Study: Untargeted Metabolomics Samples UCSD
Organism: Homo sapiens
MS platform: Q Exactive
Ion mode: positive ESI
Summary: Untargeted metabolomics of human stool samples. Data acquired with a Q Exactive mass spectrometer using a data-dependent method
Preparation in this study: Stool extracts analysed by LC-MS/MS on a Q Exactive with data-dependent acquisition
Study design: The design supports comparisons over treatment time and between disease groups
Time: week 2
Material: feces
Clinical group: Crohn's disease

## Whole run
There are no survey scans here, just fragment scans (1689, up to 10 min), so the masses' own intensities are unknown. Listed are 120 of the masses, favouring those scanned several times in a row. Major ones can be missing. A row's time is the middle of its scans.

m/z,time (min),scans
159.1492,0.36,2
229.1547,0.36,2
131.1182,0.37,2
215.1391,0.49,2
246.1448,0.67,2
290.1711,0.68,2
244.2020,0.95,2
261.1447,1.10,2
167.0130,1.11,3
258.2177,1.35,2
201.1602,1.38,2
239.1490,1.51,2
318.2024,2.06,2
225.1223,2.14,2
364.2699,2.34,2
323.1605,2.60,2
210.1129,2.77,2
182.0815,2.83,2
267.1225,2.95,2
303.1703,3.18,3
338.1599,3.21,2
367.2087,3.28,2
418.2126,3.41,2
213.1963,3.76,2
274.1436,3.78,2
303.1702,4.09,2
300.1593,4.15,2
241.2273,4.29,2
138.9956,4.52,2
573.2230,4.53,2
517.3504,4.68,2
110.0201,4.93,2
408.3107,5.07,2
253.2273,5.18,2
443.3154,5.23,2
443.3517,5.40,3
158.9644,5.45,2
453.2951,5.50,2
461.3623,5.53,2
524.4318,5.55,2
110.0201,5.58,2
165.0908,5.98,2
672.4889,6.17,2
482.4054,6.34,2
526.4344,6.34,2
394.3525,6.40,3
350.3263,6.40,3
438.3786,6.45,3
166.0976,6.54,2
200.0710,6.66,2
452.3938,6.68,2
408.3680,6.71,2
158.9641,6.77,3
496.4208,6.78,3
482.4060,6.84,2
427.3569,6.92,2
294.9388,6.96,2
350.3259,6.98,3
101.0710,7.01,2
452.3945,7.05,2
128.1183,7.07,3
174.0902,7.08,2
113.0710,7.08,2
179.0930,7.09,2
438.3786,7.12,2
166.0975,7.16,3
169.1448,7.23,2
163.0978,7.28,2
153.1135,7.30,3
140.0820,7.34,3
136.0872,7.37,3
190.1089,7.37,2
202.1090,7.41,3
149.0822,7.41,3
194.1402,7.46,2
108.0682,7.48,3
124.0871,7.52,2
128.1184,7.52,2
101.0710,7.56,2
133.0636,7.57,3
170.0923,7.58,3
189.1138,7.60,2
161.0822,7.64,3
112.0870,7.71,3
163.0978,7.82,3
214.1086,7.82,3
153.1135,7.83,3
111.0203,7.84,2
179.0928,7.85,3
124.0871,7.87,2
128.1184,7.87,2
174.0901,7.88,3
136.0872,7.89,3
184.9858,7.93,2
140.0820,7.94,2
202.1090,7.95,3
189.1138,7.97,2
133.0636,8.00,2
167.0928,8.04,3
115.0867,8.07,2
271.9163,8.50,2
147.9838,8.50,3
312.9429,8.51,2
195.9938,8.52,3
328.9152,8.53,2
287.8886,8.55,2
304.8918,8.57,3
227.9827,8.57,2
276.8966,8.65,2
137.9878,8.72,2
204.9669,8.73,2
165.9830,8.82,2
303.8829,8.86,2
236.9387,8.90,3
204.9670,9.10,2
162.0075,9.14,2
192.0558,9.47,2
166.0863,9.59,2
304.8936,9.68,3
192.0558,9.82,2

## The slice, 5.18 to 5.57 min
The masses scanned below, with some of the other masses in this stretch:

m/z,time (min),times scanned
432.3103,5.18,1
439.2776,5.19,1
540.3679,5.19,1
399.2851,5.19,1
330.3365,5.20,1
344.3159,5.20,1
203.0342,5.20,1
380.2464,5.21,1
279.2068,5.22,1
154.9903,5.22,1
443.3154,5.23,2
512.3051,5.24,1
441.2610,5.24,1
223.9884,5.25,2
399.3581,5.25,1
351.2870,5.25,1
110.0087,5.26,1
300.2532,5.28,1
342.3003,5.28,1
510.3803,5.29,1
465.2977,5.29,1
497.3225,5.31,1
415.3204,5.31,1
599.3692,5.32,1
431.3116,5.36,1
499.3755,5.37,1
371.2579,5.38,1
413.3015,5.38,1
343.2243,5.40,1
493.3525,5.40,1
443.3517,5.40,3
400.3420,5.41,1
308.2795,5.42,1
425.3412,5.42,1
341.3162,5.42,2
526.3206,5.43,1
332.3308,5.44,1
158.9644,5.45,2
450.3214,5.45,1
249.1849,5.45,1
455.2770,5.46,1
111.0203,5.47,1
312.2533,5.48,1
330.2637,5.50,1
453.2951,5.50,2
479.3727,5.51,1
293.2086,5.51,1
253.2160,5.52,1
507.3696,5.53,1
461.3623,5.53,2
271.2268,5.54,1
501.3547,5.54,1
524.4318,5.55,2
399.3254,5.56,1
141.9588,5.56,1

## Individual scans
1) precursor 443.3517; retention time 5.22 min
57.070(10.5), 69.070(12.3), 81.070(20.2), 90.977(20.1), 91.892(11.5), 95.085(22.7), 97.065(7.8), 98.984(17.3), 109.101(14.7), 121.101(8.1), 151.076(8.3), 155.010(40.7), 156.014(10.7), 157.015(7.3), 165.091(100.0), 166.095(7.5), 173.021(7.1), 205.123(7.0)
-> The ion is C29H47O3+. Confidence 0.97.
Assigned peaks:
  205.123 C13H17O2+
  165.091 C10H13O2+
  151.076 C9H11O2+
  121.101 C9H13+
  109.101 C8H13+
  97.065 C6H9O+
  95.085 C7H11+
  81.070 C6H9+
  69.070 C5H9+
  57.070 C4H9+

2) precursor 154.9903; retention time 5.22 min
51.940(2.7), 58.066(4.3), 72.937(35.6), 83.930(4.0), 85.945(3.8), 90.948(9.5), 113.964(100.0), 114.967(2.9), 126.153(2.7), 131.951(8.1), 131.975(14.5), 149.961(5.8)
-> Reads as inorganic or metal-containing ion. Confidence 0.80.

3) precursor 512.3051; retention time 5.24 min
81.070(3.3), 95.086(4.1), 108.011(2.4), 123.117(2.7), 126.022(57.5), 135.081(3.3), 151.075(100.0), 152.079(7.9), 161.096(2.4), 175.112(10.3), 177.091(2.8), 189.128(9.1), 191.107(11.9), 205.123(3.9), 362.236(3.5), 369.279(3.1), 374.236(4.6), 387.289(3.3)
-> Likely formula C27H45NO6S ([M+H]+, ion C27H46NO6S+). Confidence 0.83.
Chance of each structure for C27H45NO6S [M+H]+:
  Cc1c(O)cc2c(c1C)OC(C)(CCCC(C)CCCC(C)CCC(=O)NCCS(=O)(=O)O)CC2 (in silico), p=17%
  other, p=83%
Assigned peaks:
  374.236 C19H36NO4S+ loss of C8H10O2
  191.107 C12H15O2+
  189.128 C13H17O+
  175.112 C12H15O+
  151.075 C9H11O2+
  126.022 C2H8NO3S+
  95.086 C7H11+

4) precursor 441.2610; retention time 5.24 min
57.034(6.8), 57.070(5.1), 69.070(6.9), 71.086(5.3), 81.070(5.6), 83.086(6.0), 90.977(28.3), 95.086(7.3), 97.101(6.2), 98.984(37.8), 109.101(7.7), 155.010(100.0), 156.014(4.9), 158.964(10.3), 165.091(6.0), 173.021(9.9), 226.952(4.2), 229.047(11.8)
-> Tentatively the lipid LPG O-14:1 (C20H41O8P, [M+H]+). Confidence 0.61.
Assigned peaks:
  229.047 C6H14O7P+
  173.021 C3H10O6P+
  165.091 C10H13O2+
  155.010 C3H8O5P+
  109.101 C8H13+
  98.984 H4O4P+
  97.101 C7H13+
  95.086 C7H11+
  83.086 C6H11+
  81.070 C6H9+
  71.086 C5H11+
  69.070 C5H9+
  57.070 C4H9+
  57.034 C3H5O+

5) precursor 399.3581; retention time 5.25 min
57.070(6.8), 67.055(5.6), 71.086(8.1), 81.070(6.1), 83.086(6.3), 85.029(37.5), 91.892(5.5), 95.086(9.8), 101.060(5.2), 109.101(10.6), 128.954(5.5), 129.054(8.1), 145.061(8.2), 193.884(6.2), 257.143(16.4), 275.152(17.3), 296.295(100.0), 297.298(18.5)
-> Likely formula C23H46N2O3 ([M+H]+, ion C23H47N2O3+). Confidence 0.96.
Chance of each structure for C23H46N2O3 [M+H]+:
  pendecamaine, CCCCCCCCCCCCCCCC(=O)NCCC[N+](C)(C)CC(=O)[O-], p=46%
  other, p=54%
Assigned peaks:
  296.295 C19H38NO+ loss of C4H9NO2
  145.061 C5H9N2O3+
  129.054 C6H9O3+
  109.101 C8H13+
  101.060 C5H9O2+
  95.086 C7H11+
  85.029 C4H5O2+
  83.086 C6H11+
  81.070 C6H9+
  71.086 C5H11+
  67.055 C5H7+
  57.070 C4H9+

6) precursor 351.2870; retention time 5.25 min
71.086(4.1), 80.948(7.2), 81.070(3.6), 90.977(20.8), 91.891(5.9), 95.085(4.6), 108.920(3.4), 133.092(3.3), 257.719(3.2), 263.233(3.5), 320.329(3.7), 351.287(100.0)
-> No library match. No formula scored well. Low-mass fragments fit 95.085 C7H11+, 81.070 C6H9+, 71.086 C5H11+.

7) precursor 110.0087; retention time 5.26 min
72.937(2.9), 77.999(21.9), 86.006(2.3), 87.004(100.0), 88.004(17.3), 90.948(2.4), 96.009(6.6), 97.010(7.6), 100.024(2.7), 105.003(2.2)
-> Probably not a sample metabolite as such: magnesium adduct ion, MgC3H4NO2+. Confidence 0.94.

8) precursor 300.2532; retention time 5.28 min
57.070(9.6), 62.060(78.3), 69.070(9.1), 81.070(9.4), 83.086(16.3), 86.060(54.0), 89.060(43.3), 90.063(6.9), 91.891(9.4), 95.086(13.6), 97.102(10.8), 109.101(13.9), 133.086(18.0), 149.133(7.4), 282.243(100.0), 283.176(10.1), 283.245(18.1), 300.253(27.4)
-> Likely formula C17H33NO3 ([M+H]+, ion C17H34NO3+). Confidence 0.82.
Chance of each structure for C17H33NO3 [M+H]+:
  CCCCCCCCCCCCC(=O)CC(=O)NCCO (in silico), p=6%
  2-[methyl(tetradecanoyl)amino]acetic acid, CCCCCCCCCCCCCC(=O)N(C)CC(=O)O, p=3%
  CCCCC(=O)CCCCCCCCCC(=O)NCCO (in silico), p=3%
  other, p=88%
Assigned peaks:
  300.253 C17H34NO3+ precursor
  282.243 C17H32NO2+ loss of H2O
  149.133 C11H17+
  109.101 C8H13+ loss of C9H21NO3
  97.102 C7H13+
  95.086 C7H11+
  86.060 C4H8NO+
  83.086 C6H11+
  81.070 C6H9+
  69.070 C5H9+
  62.060 C2H8NO+
  57.070 C4H9+

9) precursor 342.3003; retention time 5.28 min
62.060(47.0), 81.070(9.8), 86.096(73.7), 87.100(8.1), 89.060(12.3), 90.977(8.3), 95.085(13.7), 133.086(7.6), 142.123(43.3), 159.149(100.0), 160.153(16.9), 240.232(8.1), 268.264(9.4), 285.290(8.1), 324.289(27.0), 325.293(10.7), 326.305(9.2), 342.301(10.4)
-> The ion is C20H40NO3+. Confidence 0.93.
Assigned peaks:
  342.301 C20H40NO3+ precursor
  324.289 C20H38NO2+ loss of H2O
  268.264 C17H34NO+ loss of C3H6O2
  240.232 C15H30NO+ loss of C5H10O2
  142.123 C8H16NO+
  95.085 C7H11+
  86.096 C5H12N+
  81.070 C6H9+
  62.060 C2H8NO+

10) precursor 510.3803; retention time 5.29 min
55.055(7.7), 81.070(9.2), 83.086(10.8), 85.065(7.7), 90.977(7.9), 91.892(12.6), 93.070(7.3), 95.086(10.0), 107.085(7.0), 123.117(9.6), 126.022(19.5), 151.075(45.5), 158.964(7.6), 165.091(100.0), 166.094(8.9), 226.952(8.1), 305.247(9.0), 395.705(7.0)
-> Tentative composition C29H52NO6+. A better scan would help confirm this. Confidence 0.65.
Assigned peaks:
  305.247 C20H33O2+
  165.091 C10H13O2+
  151.075 C9H11O2+
  123.117 C9H15+
  107.085 C8H11+
  95.086 C7H11+
  93.070 C7H9+
  85.065 C5H9O+
  83.086 C6H11+
  81.070 C6H9+
  55.055 C4H7+

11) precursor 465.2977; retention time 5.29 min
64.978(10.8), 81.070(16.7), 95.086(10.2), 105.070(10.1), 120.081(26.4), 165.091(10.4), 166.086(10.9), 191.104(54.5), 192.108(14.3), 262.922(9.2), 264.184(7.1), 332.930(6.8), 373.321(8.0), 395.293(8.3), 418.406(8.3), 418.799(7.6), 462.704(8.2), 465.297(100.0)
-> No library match. No formula scored well. Low-mass fragments fit 120.081 C8H10N+, 105.070 C8H9+, 95.086 C7H11+, 81.070 C6H9+. Possible markers: 120.081 (phenylalanine immonium).

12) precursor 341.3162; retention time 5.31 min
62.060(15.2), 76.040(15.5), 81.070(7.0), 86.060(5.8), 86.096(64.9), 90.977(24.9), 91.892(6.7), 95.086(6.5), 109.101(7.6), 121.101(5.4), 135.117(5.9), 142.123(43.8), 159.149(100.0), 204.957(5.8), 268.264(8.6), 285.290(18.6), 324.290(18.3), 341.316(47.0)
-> Likely formula C20H40N2O2 ([M+H]+, ion C20H41N2O2+). Confidence 0.93.
Chance of each structure for C20H40N2O2 [M+H]+:
  CCCCCCCCCCCC(=O)NCCCCCNC(=O)CC (in silico), p=13%
  other, p=87%
Assigned peaks:
  341.316 C20H41N2O2+ precursor
  324.290 C20H38NO2+ loss of NH3
  285.290 C17H37N2O+ loss of C3H4O
  268.264 C17H34NO+ loss of C3H7NO
  159.149 C8H19N2O+ loss of C12H22O
  142.123 C8H16NO+ loss of C12H25NO
  135.117 C10H15+
  121.101 C9H13+
  109.101 C8H13+
  95.086 C7H11+
  86.096 C5H12N+
  86.060 C4H8NO+
  81.070 C6H9+
  76.040 C2H6NO2+
  62.060 C2H8NO+

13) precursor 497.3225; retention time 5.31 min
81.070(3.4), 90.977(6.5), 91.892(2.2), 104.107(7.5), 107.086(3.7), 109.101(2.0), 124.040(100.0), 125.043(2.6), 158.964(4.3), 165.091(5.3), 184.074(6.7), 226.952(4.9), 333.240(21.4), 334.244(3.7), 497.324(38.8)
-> Tentative composition C29H46NaO5+. Another ion of the same compound would help confirm this. Some main peaks are unassigned, so the spectrum may be mixed.

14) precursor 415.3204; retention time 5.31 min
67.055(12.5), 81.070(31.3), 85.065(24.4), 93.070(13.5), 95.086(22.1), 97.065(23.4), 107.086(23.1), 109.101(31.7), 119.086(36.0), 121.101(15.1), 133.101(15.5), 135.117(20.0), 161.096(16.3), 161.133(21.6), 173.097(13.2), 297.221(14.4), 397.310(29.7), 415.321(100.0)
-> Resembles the [M+H-H2O]+ spectrum of cholestan-6-oxo-3,5-diol (LMST01010126) (CC(C)CCCC(C)C1CCC2C3CC(=O)C4(O)CC(O)CCC4(C)C3CCC12C, m/z 401.3414); the precursor differs by +O -H2. That gives C27H43O3+. The formula is firmer than the structure.
Assigned peaks:
  415.321 C27H43O3+ precursor
  397.310 C27H41O2+ loss of H2O
  173.097 C12H13O+
  161.133 C12H17+
  161.096 C11H13O+
  135.117 C10H15+
  133.101 C10H13+
  121.101 C9H13+
  119.086 C9H11+
  109.101 C8H13+
  107.086 C8H11+
  97.065 C6H9O+
  95.086 C7H11+
  93.070 C7H9+
  85.065 C5H9O+
  81.070 C6H9+
  67.055 C5H7+

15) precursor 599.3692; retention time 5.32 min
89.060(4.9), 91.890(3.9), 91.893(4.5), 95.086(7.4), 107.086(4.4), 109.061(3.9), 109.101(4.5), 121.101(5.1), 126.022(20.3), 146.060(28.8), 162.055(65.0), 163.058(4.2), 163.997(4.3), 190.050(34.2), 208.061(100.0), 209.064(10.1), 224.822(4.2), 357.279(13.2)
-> Tentative composition C34H51N2O7+. Confidence 0.64.
Assigned peaks:
  357.279 C24H37O2+
  208.061 C10H10NO4+
  190.050 C10H8NO3+
  162.055 C9H8NO2+
  146.060 C9H8NO+
  121.101 C9H13+
  109.101 C8H13+
  107.086 C8H11+
  95.086 C7H11+

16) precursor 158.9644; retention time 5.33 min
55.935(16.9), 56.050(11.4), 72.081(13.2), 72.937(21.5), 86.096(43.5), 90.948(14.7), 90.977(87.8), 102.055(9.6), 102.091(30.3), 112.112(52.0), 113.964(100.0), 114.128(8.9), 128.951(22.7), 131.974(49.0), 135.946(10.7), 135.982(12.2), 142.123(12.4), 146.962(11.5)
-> Reads as salt cluster ion. A better scan would help confirm this. Confidence 0.78.

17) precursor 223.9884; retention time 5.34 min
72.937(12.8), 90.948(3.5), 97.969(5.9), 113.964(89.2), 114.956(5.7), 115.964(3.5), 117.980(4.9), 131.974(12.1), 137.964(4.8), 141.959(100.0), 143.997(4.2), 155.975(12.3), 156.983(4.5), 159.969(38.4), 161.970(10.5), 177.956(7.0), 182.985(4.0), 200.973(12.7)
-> Reads as inorganic or metal-containing ion. Confidence 0.80.

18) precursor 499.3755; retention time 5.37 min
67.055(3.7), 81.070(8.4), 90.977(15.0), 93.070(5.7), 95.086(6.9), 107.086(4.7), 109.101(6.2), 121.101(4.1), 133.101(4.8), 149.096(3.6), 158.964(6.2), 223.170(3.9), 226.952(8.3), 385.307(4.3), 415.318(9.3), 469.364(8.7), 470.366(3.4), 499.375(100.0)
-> Tentative composition C30H52NaO4+. Confidence 0.55.
Assigned peaks:
  499.375 C30H52NaO4+ precursor
  469.364 C29H50NaO3+ loss of CH2O
  415.318 C25H44NaO3+ loss of C5H8O
  385.307 C24H42NaO2+ loss of C6H10O2
  223.170 C14H23O2+
  149.096 C10H13O+
  133.101 C10H13+
  121.101 C9H13+
  109.101 C8H13+
  107.086 C8H11+
  95.086 C7H11+
  93.070 C7H9+
  81.070 C6H9+
  67.055 C5H7+

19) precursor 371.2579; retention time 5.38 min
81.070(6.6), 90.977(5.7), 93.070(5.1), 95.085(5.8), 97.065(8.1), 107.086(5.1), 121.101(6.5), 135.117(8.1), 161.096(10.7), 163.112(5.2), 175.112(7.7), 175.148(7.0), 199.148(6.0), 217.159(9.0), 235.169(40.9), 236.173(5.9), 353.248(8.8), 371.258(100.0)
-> [M+H]+ of C24H34O3, probably 3-oxochola-4,6-dien-24-oate, CC(CCC(=O)O)C1CCC2C3C=CC4=CC(=O)CCC4(C)C3CCC12C. Confidence 0.86. Likely class: Steroids and steroid derivatives.
Chance of each structure for C24H34O3 [M+H]+:
  3-oxochola-4,6-dien-24-oate, CC(CCC(=O)O)C1CCC2C3C=CC4=CC(=O)CCC4(C)C3CCC12C, p=86%
  C=CCC1CC2=CC(=O)CCC2(C)C2CCC3(C)C(CC(=O)O)CCC3C12, p=3%
  other, p=11%
Assigned peaks:
  371.258 C24H35O3+ precursor
  353.248 C24H33O2+ loss of H2O
  235.169 C15H23O2+ loss of C9H12O
  217.159 C15H21O+ loss of C9H14O2
  199.148 C15H19+ loss of C9H16O3
  175.148 C13H19+ loss of C11H16O3
  175.112 C12H15O+ loss of C12H20O2
  163.112 C11H15O+
  161.096 C11H13O+
  135.117 C10H15+
  121.101 C9H13+
  107.086 C8H11+
  97.065 C6H9O+
  95.085 C7H11+
  93.070 C7H9+
  81.070 C6H9+

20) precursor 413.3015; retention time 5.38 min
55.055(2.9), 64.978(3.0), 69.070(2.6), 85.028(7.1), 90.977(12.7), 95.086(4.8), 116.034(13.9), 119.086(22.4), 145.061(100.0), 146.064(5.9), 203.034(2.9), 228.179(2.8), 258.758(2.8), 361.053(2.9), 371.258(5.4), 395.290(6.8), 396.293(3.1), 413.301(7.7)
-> The ion is C22H41N2O5+. Another ion of the same compound would help confirm this. Confidence 0.91.
Assigned peaks:
  413.301 C22H41N2O5+ precursor
  395.290 C22H39N2O4+ loss of H2O
  145.061 C5H9N2O3+
  119.086 C9H11+
  116.034 C4H6NO3+
  95.086 C7H11+
  85.028 C4H5O2+

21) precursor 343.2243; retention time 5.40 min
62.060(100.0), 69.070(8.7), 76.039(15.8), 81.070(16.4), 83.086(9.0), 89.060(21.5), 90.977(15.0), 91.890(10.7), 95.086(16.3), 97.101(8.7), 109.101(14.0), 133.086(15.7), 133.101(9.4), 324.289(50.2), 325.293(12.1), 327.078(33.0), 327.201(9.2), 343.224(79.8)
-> Tentative composition C20H32NaO3+. Some main peaks are unassigned, so the spectrum may be mixed.

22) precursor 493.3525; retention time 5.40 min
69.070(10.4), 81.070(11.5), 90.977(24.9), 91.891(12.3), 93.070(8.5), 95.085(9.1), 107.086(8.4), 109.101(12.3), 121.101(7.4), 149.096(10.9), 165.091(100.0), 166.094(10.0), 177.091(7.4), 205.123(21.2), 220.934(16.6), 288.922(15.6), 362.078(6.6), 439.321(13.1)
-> Likely formula C29H48O6 ([M+H]+, ion C29H49O6+). Confidence 0.94. Likely class: Prenol lipids.
Assigned peaks:
  439.321 C29H43O3+ loss of 3 H2O
  205.123 C13H17O2+
  177.091 C11H13O2+
  165.091 C10H13O2+
  149.096 C10H13O+
  121.101 C9H13+
  109.101 C8H13+
  107.086 C8H11+
  95.085 C7H11+
  93.070 C7H9+
  81.070 C6H9+
  69.070 C5H9+

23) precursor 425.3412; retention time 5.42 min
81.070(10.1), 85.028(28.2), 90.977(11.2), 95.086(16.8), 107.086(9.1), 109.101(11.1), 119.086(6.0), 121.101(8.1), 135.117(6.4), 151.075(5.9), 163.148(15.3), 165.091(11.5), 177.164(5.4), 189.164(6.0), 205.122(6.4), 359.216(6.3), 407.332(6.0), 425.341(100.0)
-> Tentative composition C29H45O2+. Confidence 0.70.
Assigned peaks:
  425.341 C29H45O2+ precursor
  407.332 C29H43O+ loss of H2O
  205.122 C13H17O2+
  189.164 C14H21+
  177.164 C13H21+
  165.091 C10H13O2+
  163.148 C12H19+
  151.075 C9H11O2+
  135.117 C10H15+
  121.101 C9H13+
  119.086 C9H11+
  109.101 C8H13+
  107.086 C8H11+
  95.086 C7H11+
  85.028 C4H5O2+
  81.070 C6H9+

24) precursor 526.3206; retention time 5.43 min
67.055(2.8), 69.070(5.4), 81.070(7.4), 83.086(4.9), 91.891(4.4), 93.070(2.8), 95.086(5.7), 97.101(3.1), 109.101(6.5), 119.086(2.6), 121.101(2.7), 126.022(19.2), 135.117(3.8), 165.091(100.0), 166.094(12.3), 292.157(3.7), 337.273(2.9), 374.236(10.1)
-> Likely formula C28H47NO6S ([M+H]+, ion C28H48NO6S+). Confidence 0.87.
Chance of each structure for C28H47NO6S [M+H]+:
  Cc1c(C)c2c(c(C)c1O)CCC(C)(CCCC(C)CCCC(C)CCC(=O)NCCS(=O)(=O)O)O2 (in silico), p=17%
  other, p=83%
Assigned peaks:
  374.236 C19H36NO4S+ loss of C9H12O2
  165.091 C10H13O2+
  126.022 C2H8NO3S+
  109.101 C8H13+
  95.086 C7H11+
  83.086 C6H11+
  81.070 C6H9+
  69.070 C5H9+

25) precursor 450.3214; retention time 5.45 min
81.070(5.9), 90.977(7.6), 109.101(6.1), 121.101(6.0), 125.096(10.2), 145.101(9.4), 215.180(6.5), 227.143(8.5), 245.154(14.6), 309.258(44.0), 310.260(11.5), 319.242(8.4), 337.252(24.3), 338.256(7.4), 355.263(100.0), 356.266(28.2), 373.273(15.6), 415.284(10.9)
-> Tentatively CC(=O)OC1CCC2(C)C(CCC3C2CC(=O)C2(C)C(C(C)CCC(=O)O)CCC32)C1 (C26H40O5, [M+NH4]+). Confidence 0.53. Likely class: Steroids and steroid derivatives.
Chance of each structure for C26H40O5 [M+NH4]+:
  CC(=O)OC1CCC2(C)C(CCC3C2CC(=O)C2(C)C(C(C)CCC(=O)O)CCC32)C1, p=53%
  CC(=O)OC1CCC2(C)C(CC(=O)C3C2CCC2(C)C(C(C)CCC(=O)O)CCC32)C1, p=3%
  other, p=44%
Assigned peaks:
  415.284 C26H39O4+ loss of H2O + NH3
  373.273 C24H37O3+ loss of C2H7NO2
  355.263 C24H35O2+
  337.252 C24H33O+
  319.242 C24H31+
  309.258 C23H33+
  245.154 C16H21O2+
  227.143 C16H19O+
  215.180 C16H23+
  145.101 C11H13+
  125.096 C8H13O+
  121.101 C9H13+
  109.101 C8H13+
  81.070 C6H9+

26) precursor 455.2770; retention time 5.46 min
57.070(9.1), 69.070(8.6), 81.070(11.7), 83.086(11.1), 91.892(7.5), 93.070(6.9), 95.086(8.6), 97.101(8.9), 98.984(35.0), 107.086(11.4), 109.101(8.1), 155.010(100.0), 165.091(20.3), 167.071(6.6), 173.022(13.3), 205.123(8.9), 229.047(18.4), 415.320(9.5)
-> Comes out with scan 25, and the two masses fit one molecule, C26H40O5, as [M+NH4]+ there and [M+Na]+ here. That would make the ion C26H40NaO5+.
Assigned peaks:
  229.047 C11H10NaO4+
  205.123 C13H17O2+
  173.022 C8H6NaO3+
  167.071 C9H11O3+
  165.091 C10H13O2+
  109.101 C8H13+
  107.086 C8H11+
  97.101 C7H13+
  95.086 C7H11+
  93.070 C7H9+
  83.086 C6H11+
  81.070 C6H9+
  69.070 C5H9+
  57.070 C4H9+

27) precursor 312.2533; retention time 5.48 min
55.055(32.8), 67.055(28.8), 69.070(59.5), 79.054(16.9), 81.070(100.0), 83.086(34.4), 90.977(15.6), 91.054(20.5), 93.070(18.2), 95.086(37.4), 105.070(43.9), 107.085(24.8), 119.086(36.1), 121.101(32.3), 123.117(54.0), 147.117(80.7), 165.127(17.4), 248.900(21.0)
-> The ion is C18H34NO3+. Confidence 0.97.
Assigned peaks:
  165.127 C11H17O+ loss of C7H17NO2
  147.117 C11H15+
  123.117 C9H15+ loss of C9H19NO3
  121.101 C9H13+ loss of C9H21NO3
  119.086 C9H11+
  107.085 C8H11+
  105.070 C8H9+
  95.086 C7H11+
  93.070 C7H9+
  91.054 C7H7+
  83.086 C6H11+
  81.070 C6H9+
  79.054 C6H7+
  69.070 C5H9+
  67.055 C5H7+
  55.055 C4H7+

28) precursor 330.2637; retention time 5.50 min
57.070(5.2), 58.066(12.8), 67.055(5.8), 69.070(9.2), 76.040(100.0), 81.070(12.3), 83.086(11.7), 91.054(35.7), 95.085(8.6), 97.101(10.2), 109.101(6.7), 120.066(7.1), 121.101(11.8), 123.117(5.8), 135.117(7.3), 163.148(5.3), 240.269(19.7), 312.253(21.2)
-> [M+H]+ of C18H35NO4. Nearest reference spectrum 3-hydroxyhexadecanoyl glycine, CCCCCCCCCCCCCC(O)CC(=O)NCC(=O)O; the fit is partial, so an isomer is as likely. The spectrum does not place double bonds or branches.
Assigned peaks:
  312.253 C18H34NO3+ loss of H2O
  163.148 C12H19+
  135.117 C10H15+
  123.117 C9H15+
  121.101 C9H13+
  109.101 C8H13+
  97.101 C7H13+
  95.085 C7H11+
  83.086 C6H11+
  81.070 C6H9+
  76.040 C2H6NO2+
  69.070 C5H9+
  67.055 C5H7+
  57.070 C4H9+

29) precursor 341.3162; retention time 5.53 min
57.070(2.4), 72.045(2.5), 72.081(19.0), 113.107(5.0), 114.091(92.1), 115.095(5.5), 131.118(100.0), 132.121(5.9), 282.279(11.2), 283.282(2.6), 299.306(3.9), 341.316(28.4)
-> Likely formula C20H40N2O2 ([M+H]+, ion C20H41N2O2+). Confidence 0.99.
Chance of each structure for C20H40N2O2 [M+H]+:
  N-Acetyl-Myristoyl-Putrescine, CCCCCCCCCCCCCC(=O)NCCCCNC(C)=O (in silico), p=9%
  other, p=91%
Assigned peaks:
  341.316 C20H41N2O2+ precursor
  282.279 C18H36NO+ loss of C2H5NO
  131.118 C6H15N2O+
  114.091 C6H12NO+
  113.107 C6H13N2+
  72.081 C4H10N+

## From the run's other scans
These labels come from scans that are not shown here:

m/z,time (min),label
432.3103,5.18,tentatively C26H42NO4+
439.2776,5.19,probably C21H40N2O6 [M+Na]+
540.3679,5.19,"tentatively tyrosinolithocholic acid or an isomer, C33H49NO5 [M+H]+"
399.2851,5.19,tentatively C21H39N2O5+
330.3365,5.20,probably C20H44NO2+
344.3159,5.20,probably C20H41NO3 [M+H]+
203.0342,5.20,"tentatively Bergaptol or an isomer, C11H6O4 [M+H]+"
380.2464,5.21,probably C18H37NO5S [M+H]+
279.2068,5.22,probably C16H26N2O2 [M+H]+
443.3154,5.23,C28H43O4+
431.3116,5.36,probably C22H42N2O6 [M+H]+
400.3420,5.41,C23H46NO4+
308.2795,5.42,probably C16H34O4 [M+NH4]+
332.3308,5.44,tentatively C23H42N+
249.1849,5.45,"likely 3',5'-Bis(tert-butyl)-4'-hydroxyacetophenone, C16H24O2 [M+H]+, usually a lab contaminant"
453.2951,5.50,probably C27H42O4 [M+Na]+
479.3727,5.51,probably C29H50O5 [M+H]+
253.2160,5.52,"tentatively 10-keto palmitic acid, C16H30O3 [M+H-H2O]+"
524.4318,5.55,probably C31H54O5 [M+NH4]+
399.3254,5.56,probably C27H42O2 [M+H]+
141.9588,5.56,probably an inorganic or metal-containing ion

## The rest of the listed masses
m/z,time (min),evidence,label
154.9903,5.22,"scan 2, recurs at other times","probably an inorganic or metal-containing ion (perhaps background, or a peak's tail)"
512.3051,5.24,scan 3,probably C27H45NO6S [M+H]+
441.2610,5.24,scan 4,"tentatively LPG O-14:1, C20H41O8P [M+H]+"
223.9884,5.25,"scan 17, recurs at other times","probably an inorganic or metal-containing ion (perhaps background, or a peak's tail)"
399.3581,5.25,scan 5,probably C23H46N2O3 [M+H]+
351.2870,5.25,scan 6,unlabelled
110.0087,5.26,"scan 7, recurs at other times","probably a magnesium adduct ion (perhaps background, or a peak's tail)"
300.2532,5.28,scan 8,probably C17H33NO3 [M+H]+
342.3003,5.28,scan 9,C20H40NO3+
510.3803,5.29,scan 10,tentatively C29H52NO6+
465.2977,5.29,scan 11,unlabelled
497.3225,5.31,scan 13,tentatively C29H46NaO5+ (the spectrum may be mixed)
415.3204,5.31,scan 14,C27H43O3+
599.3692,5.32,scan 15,tentatively C34H51N2O7+
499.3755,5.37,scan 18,tentatively C30H52NaO4+
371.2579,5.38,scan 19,"likely 3-oxochola-4,6-dien-24-oate, C24H34O3 [M+H]+"
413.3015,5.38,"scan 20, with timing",probably [M+H-H2O]+ of the molecule that gives 431.3116 (C22H42N2O6)
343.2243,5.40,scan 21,tentatively C20H32NaO3+ (the spectrum may be mixed)
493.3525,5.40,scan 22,probably C29H48O6 [M+H]+
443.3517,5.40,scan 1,C29H47O3+
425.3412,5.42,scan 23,tentatively C29H45O2+
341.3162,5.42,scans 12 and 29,probably C20H40N2O2 [M+H]+
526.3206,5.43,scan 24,probably C28H47NO6S [M+H]+
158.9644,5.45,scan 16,probably a salt cluster ion
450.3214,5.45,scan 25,"tentatively CC(=O)OC1CCC2(C)C(CCC3C2CC(=O)C2(C)C(C(C)CCC(=O)O)CCC32)C1, C26H40O5 [M+NH4]+"
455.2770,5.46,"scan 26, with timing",probably [M+Na]+ of the molecule that gives 450.3214 (C26H40O5)
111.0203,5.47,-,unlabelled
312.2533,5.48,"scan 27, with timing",probably [M+H-H2O]+ of the molecule that gives 330.2637 (tentatively 3-hydroxyhexadecanoyl glycine or an isomer)
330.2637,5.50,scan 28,"tentatively 3-hydroxyhexadecanoyl glycine or an isomer, C18H35NO4 [M+H]+"
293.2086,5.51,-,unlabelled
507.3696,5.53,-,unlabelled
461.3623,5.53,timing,probably [M+H-H2O]+ of the molecule that gives 479.3727 (C29H50O5)
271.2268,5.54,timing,probably [M+H]+ of the molecule that gives 253.2160 (tentatively 10-keto palmitic acid)
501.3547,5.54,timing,probably [M+Na]+ of the molecule that gives 479.3727 (C29H50O5)

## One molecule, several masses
- At 5.36 min, 2 masses probably come from one molecule, C22H42N2O6: 431.3116 [M+H]+ and 413.3015 [M+H-H2O]+.
- At 5.45 min, 2 masses probably come from one molecule, tentatively CC(=O)OC1CCC2(C)C(CCC3C2CC(=O)C2(C)C(C(C)CCC(=O)O)CCC32)C1 (C26H40O5): 450.3214 [M+NH4]+ and 455.2770 [M+Na]+.
- At 5.50 min, 2 masses probably come from one molecule, tentatively 3-hydroxyhexadecanoyl glycine or an isomer (C18H35NO4): 330.2637 [M+H]+ and 312.2533 [M+H-H2O]+.
- At 5.51 min, 3 masses probably come from one molecule, C29H50O5: 479.3727 [M+H]+, 501.3547 [M+Na]+ and 461.3623 [M+H-H2O]+.
- At 5.52 min, 2 masses probably come from one molecule, tentatively 10-keto palmitic acid (C16H30O3): 253.2160 [M+H-H2O]+ and 271.2268 [M+H]+.